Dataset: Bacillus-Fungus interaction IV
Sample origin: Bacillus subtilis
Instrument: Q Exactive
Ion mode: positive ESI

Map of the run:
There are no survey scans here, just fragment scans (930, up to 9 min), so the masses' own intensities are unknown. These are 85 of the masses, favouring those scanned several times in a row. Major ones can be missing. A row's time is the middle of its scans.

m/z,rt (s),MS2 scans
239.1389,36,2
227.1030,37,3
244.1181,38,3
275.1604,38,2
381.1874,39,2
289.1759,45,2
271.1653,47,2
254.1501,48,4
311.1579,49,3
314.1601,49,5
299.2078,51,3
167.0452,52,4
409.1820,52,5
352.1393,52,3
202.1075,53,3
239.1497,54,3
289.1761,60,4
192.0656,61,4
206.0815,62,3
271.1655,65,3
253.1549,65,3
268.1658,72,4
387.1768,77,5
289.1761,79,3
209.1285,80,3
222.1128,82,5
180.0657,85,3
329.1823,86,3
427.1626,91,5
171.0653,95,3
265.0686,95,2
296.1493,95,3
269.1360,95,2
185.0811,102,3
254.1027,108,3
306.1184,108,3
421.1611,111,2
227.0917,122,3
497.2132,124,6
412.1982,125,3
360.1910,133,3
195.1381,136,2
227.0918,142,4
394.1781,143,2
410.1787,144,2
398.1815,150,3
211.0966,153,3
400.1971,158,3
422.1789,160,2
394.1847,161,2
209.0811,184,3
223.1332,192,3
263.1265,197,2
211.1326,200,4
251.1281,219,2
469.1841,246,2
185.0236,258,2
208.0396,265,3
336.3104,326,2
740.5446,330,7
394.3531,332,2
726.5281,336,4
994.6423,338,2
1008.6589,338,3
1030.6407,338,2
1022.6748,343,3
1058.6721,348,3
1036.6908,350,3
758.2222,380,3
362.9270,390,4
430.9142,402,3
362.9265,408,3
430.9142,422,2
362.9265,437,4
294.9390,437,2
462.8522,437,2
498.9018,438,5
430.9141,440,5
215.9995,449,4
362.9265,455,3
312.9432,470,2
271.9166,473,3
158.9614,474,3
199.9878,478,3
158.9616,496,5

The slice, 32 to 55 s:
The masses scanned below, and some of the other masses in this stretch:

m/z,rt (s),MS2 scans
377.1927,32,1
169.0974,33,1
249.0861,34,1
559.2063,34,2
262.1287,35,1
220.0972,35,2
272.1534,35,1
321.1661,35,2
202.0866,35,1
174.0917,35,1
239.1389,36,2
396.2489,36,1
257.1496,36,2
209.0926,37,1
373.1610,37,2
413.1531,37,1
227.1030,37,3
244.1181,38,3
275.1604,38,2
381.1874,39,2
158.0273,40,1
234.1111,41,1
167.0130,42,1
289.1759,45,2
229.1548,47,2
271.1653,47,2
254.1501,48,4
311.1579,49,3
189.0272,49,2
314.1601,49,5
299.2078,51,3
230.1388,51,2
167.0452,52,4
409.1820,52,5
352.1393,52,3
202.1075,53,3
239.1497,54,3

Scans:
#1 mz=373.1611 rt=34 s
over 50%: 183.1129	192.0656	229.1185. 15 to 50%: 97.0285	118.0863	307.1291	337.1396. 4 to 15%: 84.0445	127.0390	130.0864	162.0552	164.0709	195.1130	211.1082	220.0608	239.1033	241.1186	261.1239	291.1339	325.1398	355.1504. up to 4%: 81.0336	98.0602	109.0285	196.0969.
Best ion formula, uncertain: C16H25N2O8+. Confidence 0.80.
Peak formulas, by exact mass:
- 84.0445 C4H6NO+
- 97.0285 C5H5O2+
- 118.0863 C5H12NO2+
- 127.0390 C6H7O3+
- 130.0864 C6H12NO2+
- 162.0552 C9H8NO2+
- 164.0709 C9H10NO2+
- 183.1129 C9H15N2O2+
- 192.0656 C10H10NO3+
- 195.1130 C10H15N2O2+
- 211.1082 C10H15N2O3+
- 229.1185 C10H17N2O4+
- 239.1033 C11H15N2O4+
- 241.1186 C11H17N2O4+
- 261.1239 C14H17N2O3+
- 291.1339 C15H19N2O4+
- 307.1291 C15H19N2O5+
- 325.1398 C15H21N2O6+
- 337.1396 C16H21N2O6+
- 355.1504 C16H23N2O7+

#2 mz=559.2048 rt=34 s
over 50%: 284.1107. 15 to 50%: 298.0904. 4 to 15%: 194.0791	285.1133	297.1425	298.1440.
Candidate ion formulas, none certain: C29H32N2NaO8+ 0.18.

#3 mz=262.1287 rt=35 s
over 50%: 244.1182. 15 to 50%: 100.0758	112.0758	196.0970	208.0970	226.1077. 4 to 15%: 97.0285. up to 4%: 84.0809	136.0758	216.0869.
C11H20NO6+; most likely C11H19NO6 as [M+H]+. No structure assigned. Confidence 0.98. Likely class: Organooxygen compounds.
Structure candidates for C11H19NO6 [M+H]+, most likely first:
- O=C1CCCCN1CC1(O)OC(CO)C(O)C1O (in silico): 0.12
- CC1CCC(=O)N1CC1(O)OCC(O)C(O)C1O: 0.07
- O=C1CCCCN1CC1(O)OCC(O)C(O)C1O (in silico): 0.05
- O=C1CCCCN1C1OC(CO)C(O)C(O)C1O: 0.05
- other: 0.71
Peak formulas, by exact mass:
- 97.0285 C5H5O2+
- 100.0758 C5H10NO+
- 112.0758 C6H10NO+
- 196.0970 C10H14NO3+
- 208.0970 C11H14NO3+
- 226.1077 C11H16NO4+
- 244.1182 C11H18NO5+

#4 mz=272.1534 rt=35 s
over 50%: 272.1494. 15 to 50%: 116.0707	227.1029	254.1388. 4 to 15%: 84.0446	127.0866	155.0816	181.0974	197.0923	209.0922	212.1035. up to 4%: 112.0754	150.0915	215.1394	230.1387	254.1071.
By mass alone: 127.0866 C6H11N2O+, 84.0446 C4H6NO+.

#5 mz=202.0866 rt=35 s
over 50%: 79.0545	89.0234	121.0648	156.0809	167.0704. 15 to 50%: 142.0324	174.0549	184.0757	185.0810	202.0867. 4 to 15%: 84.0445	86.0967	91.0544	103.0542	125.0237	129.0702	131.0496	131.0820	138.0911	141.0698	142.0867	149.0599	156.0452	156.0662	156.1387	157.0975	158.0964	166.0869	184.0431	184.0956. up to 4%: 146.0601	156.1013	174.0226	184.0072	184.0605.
Best ion formula, uncertain: C12H12NO2+. Confidence 0.77.
Peak formulas, by exact mass:
- 79.0545 C6H7+
- 84.0445 C4H6NO+
- 91.0544 C7H7+
- 103.0542 C8H7+
- 121.0648 C8H9O+
- 129.0702 C10H9+
- 131.0496 C9H7O+
- 141.0698 C11H9+
- 149.0599 C9H9O2+
- 156.0452 C10H6NO+
- 156.0809 C11H10N+
- 158.0964 C11H12N+
- 174.0549 C10H8NO2+
- 184.0757 C12H10NO+
- 202.0867 C12H12NO2+ (precursor)

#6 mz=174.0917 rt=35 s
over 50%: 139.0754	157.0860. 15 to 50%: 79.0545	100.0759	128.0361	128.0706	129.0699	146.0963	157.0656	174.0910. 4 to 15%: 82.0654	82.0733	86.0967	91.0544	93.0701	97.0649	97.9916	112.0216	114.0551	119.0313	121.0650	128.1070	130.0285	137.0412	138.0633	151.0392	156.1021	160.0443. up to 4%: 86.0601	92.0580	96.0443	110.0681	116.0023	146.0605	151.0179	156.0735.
Ion formula C11H12NO+; adduct and structure open. May be an in-source fragment. Much of the strong signal is not assigned to this ion.

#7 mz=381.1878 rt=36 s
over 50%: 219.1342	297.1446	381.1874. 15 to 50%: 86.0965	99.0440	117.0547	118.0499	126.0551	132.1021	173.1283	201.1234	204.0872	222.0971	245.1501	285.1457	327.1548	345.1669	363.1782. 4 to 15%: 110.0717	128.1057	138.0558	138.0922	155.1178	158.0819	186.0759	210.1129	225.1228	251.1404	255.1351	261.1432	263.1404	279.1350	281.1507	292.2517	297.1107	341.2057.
C15H29N2O9+; most likely C15H28N2O9 as [M+H]+. No structure assigned. Confidence 0.96. Likely class: Carboxylic acids and derivatives.
Structure candidates for C15H28N2O9 [M+H]+, most likely first:
- CC(C)CC(NC(=O)C(CO)NCC(=O)C(O)C(O)C(O)CO)C(=O)O (in silico): 0.10
- other: 0.90
Peak formulas, by exact mass:
- 86.0965 C5H12N+
- 99.0440 C5H7O2+
- 117.0547 C5H9O3+
- 118.0499 C4H8NO3+
- 126.0551 C6H8NO2+
- 132.1021 C6H14NO2+
- 138.0558 C7H8NO2+
- 138.0922 C8H12NO+
- 155.1178 C8H15N2O+
- 158.0819 C7H12NO3+
- 173.1283 C8H17N2O2+
- 186.0759 C8H12NO4+
- 201.1234 C9H17N2O3+
- 204.0872 C8H14NO5+
- 219.1342 C9H19N2O4+
- 222.0971 C8H16NO6+
- 245.1501 C11H21N2O4+
- 251.1404 C13H19N2O3+
- 255.1351 C12H19N2O4+
- 263.1404 C14H19N2O3+
- 279.1350 C14H19N2O4+
- 281.1507 C14H21N2O4+
- 285.1457 C13H21N2O5+
- 297.1446 C14H21N2O5+
- 327.1548 C15H23N2O6+
- 345.1669 C15H25N2O7+
- 363.1782 C15H27N2O8+
- 381.1874 C15H29N2O9+ (precursor)

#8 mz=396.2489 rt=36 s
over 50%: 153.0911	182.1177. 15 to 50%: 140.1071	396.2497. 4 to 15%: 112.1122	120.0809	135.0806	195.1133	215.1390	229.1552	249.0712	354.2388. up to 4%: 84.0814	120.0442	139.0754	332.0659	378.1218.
Candidate ion formulas, none certain: C20H34N3O5+ 0.20. By mass alone: 140.1071 C8H14NO+, 135.0806 C9H11O+, 120.0809 C8H10N+.

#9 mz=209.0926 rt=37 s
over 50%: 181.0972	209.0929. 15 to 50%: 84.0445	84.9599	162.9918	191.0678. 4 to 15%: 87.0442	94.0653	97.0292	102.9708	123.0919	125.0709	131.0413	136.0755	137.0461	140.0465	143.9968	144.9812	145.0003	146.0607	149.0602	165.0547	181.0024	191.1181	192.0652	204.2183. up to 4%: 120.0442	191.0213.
C10H13N2O3+; most likely C10H12N2O3 as [M+H]+. No structure assigned. Confidence 0.77.
Peak formulas, by exact mass:
- 84.0445 C4H6NO+
- 87.0442 C4H7O2+
- 94.0653 C6H8N+
- 97.0292 C5H5O2+
- 123.0919 C7H11N2+
- 125.0709 C6H9N2O+
- 136.0755 C8H10NO+
- 146.0607 C9H8NO+
- 149.0602 C9H9O2+
- 165.0547 C9H9O3+
- 181.0972 C9H13N2O2+
- 192.0652 C10H10NO3+
- 209.0929 C10H13N2O3+ (precursor)

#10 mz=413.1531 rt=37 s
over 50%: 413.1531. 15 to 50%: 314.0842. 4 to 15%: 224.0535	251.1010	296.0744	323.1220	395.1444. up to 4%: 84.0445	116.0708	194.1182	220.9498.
Candidate ion formulas, none certain: C22H25N2O4S+ 0.80; C16H26N2NaO9+ 0.18. If right, neutral C22H24N2O4S, [M+H]+. Assuming C22H25N2O4S+: assigned ions: 395.1444 C22H23N2O3S+, 323.1220 C19H19N2OS+, 314.0842 C17H16NO3S+, 296.0744 C17H14NO2S+, 224.0535 C14H10NS+, 194.1182 C11H16NO2+, 116.0708 C5H10NO2+, 84.0445 C4H6NO+.

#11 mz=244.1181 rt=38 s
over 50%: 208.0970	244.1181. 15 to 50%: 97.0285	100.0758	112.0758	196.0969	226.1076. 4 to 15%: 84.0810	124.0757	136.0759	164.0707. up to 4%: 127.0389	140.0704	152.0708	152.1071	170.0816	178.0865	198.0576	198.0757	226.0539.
Elutes with scan 3, and together they fit one molecule, C11H19NO6, as [M+H]+ there and [M+H-H2O]+ here. So this ion is probably C11H18NO5+.
Peak formulas, by exact mass:
- 84.0810 C5H10N+
- 97.0285 C5H5O2+
- 100.0758 C5H10NO+
- 112.0758 C6H10NO+
- 124.0757 C7H10NO+
- 136.0759 C8H10NO+
- 152.0708 C8H10NO2+
- 164.0707 C9H10NO2+
- 170.0816 C8H12NO3+
- 178.0865 C10H12NO2+
- 196.0969 C10H14NO3+
- 198.0757 C9H12NO4+
- 208.0970 C11H14NO3+
- 226.1076 C11H16NO4+
- 244.1181 C11H18NO5+ (precursor)

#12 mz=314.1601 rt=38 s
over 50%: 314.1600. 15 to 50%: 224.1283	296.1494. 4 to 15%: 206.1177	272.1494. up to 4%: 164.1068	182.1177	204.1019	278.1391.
C15H24NO6+; most likely C15H23NO6 as [M+H]+. No structure assigned. Confidence 0.77.
Peak formulas, by exact mass:
- 182.1177 C10H16NO2+
- 206.1177 C12H16NO2+
- 224.1283 C12H18NO3+
- 272.1494 C13H22NO5+
- 278.1391 C15H20NO4+
- 296.1494 C15H22NO5+
- 314.1600 C15H24NO6+ (precursor)

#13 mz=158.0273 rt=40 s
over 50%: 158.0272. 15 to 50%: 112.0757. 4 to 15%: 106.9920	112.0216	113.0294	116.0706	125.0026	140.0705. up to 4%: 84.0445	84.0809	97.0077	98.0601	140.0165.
Best ion formula, uncertain: C6H8NO2S+.

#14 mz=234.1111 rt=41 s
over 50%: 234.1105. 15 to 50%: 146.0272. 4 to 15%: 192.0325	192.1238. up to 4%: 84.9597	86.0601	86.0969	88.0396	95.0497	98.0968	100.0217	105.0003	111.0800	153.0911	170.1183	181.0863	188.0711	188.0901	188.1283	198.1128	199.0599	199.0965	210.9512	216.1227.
By mass alone: 170.1183 C9H16NO2+, 98.0968 C6H12N+, 95.0497 C6H7O+, 88.0396 C3H6NO2+, 86.0601 C4H8NO+.

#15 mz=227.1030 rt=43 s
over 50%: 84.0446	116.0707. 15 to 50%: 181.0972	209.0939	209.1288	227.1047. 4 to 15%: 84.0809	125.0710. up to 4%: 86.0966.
Formula C10H14N2O4, ion [M+H]+. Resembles PyroGlu-Pro (O=C1CCC(C(=O)N2CCCC2C(=O)O)N1) but not peak for peak; possibly an isomer. Ambiguous: carbidopa (CC(Cc1ccc(O)c(O)c1)(NN)C(=O)O) fits too. Compound class: Carboxylic acids and derivatives.
Peak formulas, by exact mass:
- 84.0446 C4H6NO+
- 84.0809 C5H10N+
- 116.0707 C5H10NO2+
- 125.0710 C6H9N2O+
- 181.0972 C9H13N2O2+
- 227.1047 C10H15N2O4+ (precursor)

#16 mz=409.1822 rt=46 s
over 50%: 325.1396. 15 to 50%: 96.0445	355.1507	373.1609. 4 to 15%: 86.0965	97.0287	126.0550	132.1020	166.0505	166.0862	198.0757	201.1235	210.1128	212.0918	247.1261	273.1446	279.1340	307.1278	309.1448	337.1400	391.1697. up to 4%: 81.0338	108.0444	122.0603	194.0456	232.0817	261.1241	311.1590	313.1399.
C16H29N2O10+; most likely C16H28N2O10 as [M+H]+. No structure assigned. Confidence 0.96. Likely class: Carboxylic acids and derivatives.
Structure candidates for C16H28N2O10 [M+H]+, most likely first:
- N-(1-deoxyfructos-1-yl)-isoleucyl-aspartate, CCC(C)C(NCC1(O)OCC(O)C(O)C1O)C(=O)NC(CC(=O)O)C(=O)O: 0.11
- CC(C)CC(NC(=O)C(CC(=O)O)NCC(=O)C(O)C(O)C(O)CO)C(=O)O (in silico): 0.07
- other: 0.82
Peak formulas, by exact mass:
- 86.0965 C5H12N+
- 96.0445 C5H6NO+
- 97.0287 C5H5O2+
- 126.0550 C6H8NO2+
- 132.1020 C6H14NO2+
- 166.0505 C8H8NO3+
- 166.0862 C9H12NO2+
- 198.0757 C9H12NO4+
- 201.1235 C9H17N2O3+
- 210.1128 C11H16NO3+
- 212.0918 C10H14NO4+
- 273.1446 C12H21N2O5+
- 279.1340 C14H19N2O4+
- 309.1448 C15H21N2O5+
- 325.1396 C15H21N2O6+
- 337.1400 C16H21N2O6+
- 355.1507 C16H23N2O7+
- 373.1609 C16H25N2O8+

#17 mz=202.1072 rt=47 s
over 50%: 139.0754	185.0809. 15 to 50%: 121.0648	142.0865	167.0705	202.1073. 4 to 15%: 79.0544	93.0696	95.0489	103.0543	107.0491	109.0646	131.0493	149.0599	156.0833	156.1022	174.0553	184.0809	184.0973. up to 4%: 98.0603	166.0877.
Ion formula C9H16NO4+; adduct and structure open. Confidence 1.00.
Peak formulas, by exact mass:
- 79.0544 C6H7+
- 93.0696 C7H9+
- 95.0489 C6H7O+
- 103.0543 C8H7+
- 107.0491 C7H7O+
- 109.0646 C7H9O+
- 121.0648 C8H9O+
- 131.0493 C9H7O+
- 139.0754 C8H11O2+
- 149.0599 C9H9O2+
- 156.1022 C8H14NO2+
- 167.0705 C9H11O3+
- 184.0973 C9H14NO3+
- 185.0809 C9H13O4+
- 202.1073 C9H16NO4+ (precursor)

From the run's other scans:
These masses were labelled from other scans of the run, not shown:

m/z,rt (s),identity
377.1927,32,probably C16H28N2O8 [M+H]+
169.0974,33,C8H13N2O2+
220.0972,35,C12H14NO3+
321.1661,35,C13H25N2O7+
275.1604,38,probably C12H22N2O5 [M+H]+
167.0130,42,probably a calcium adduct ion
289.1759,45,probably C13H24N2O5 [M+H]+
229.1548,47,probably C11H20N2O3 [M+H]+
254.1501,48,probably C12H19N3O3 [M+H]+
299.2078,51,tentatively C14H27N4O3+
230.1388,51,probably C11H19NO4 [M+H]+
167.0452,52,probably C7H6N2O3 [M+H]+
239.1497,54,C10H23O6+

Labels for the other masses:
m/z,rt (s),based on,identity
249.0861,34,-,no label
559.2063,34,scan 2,no label
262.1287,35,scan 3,probably C11H19NO6 [M+H]+
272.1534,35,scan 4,no label
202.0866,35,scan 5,tentatively C12H12NO2+
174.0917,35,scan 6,probably C11H12NO+ (the spectrum may be mixed)
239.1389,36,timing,probably [M+H-2H2O]+ of the molecule that gives 275.1604 (C12H22N2O5)
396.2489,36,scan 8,no label
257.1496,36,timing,probably [M+H-H2O]+ of the molecule that gives 275.1604 (C12H22N2O5)
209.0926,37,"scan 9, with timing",probably [M+H-H2O]+ of the molecule that gives 227.1030 (tentatively PyroGlu-Pro or an isomer)
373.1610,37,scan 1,tentatively C16H25N2O8+
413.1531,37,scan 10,no label
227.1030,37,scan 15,"tentatively PyroGlu-Pro or an isomer, C10H14N2O4 [M+H]+"
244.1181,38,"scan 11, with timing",probably [M+H-H2O]+ of the molecule that gives 262.1287 (C11H19NO6)
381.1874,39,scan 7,probably C15H28N2O9 [M+H]+
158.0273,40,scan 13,tentatively C6H8NO2S+
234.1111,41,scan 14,no label
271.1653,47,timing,probably [M+H-H2O]+ of the molecule that gives 289.1759 (C13H24N2O5)
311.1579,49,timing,probably [M+Na]+ of the molecule that gives 289.1759 (C13H24N2O5)
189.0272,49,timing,probably [M+Na]+ of the molecule that gives 167.0452 (C7H6N2O3)
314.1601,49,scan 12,probably C15H23NO6 [M+H]+
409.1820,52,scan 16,probably C16H28N2O10 [M+H]+
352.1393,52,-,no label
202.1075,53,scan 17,C9H16NO4+

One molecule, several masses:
- At 35 s, 2 masses probably come from one molecule, C11H19NO6: 262.1287 [M+H]+ and 244.1181 [M+H-H2O]+.
- At 37 s, 2 masses probably come from one molecule, tentatively PyroGlu-Pro or an isomer (C10H14N2O4): 227.1030 [M+H]+ and 209.0926 [M+H-H2O]+.
- At 38 s, 3 masses probably come from one molecule, C12H22N2O5: 275.1604 [M+H]+, 257.1496 [M+H-H2O]+ and 239.1389 [M+H-2H2O]+.
- At 45 s, 3 masses probably come from one molecule, C13H24N2O5: 289.1759 [M+H]+, 311.1579 [M+Na]+ and 271.1653 [M+H-H2O]+.
- At 52 s, 2 masses probably come from one molecule, C7H6N2O3: 167.0452 [M+H]+ and 189.0272 [M+Na]+.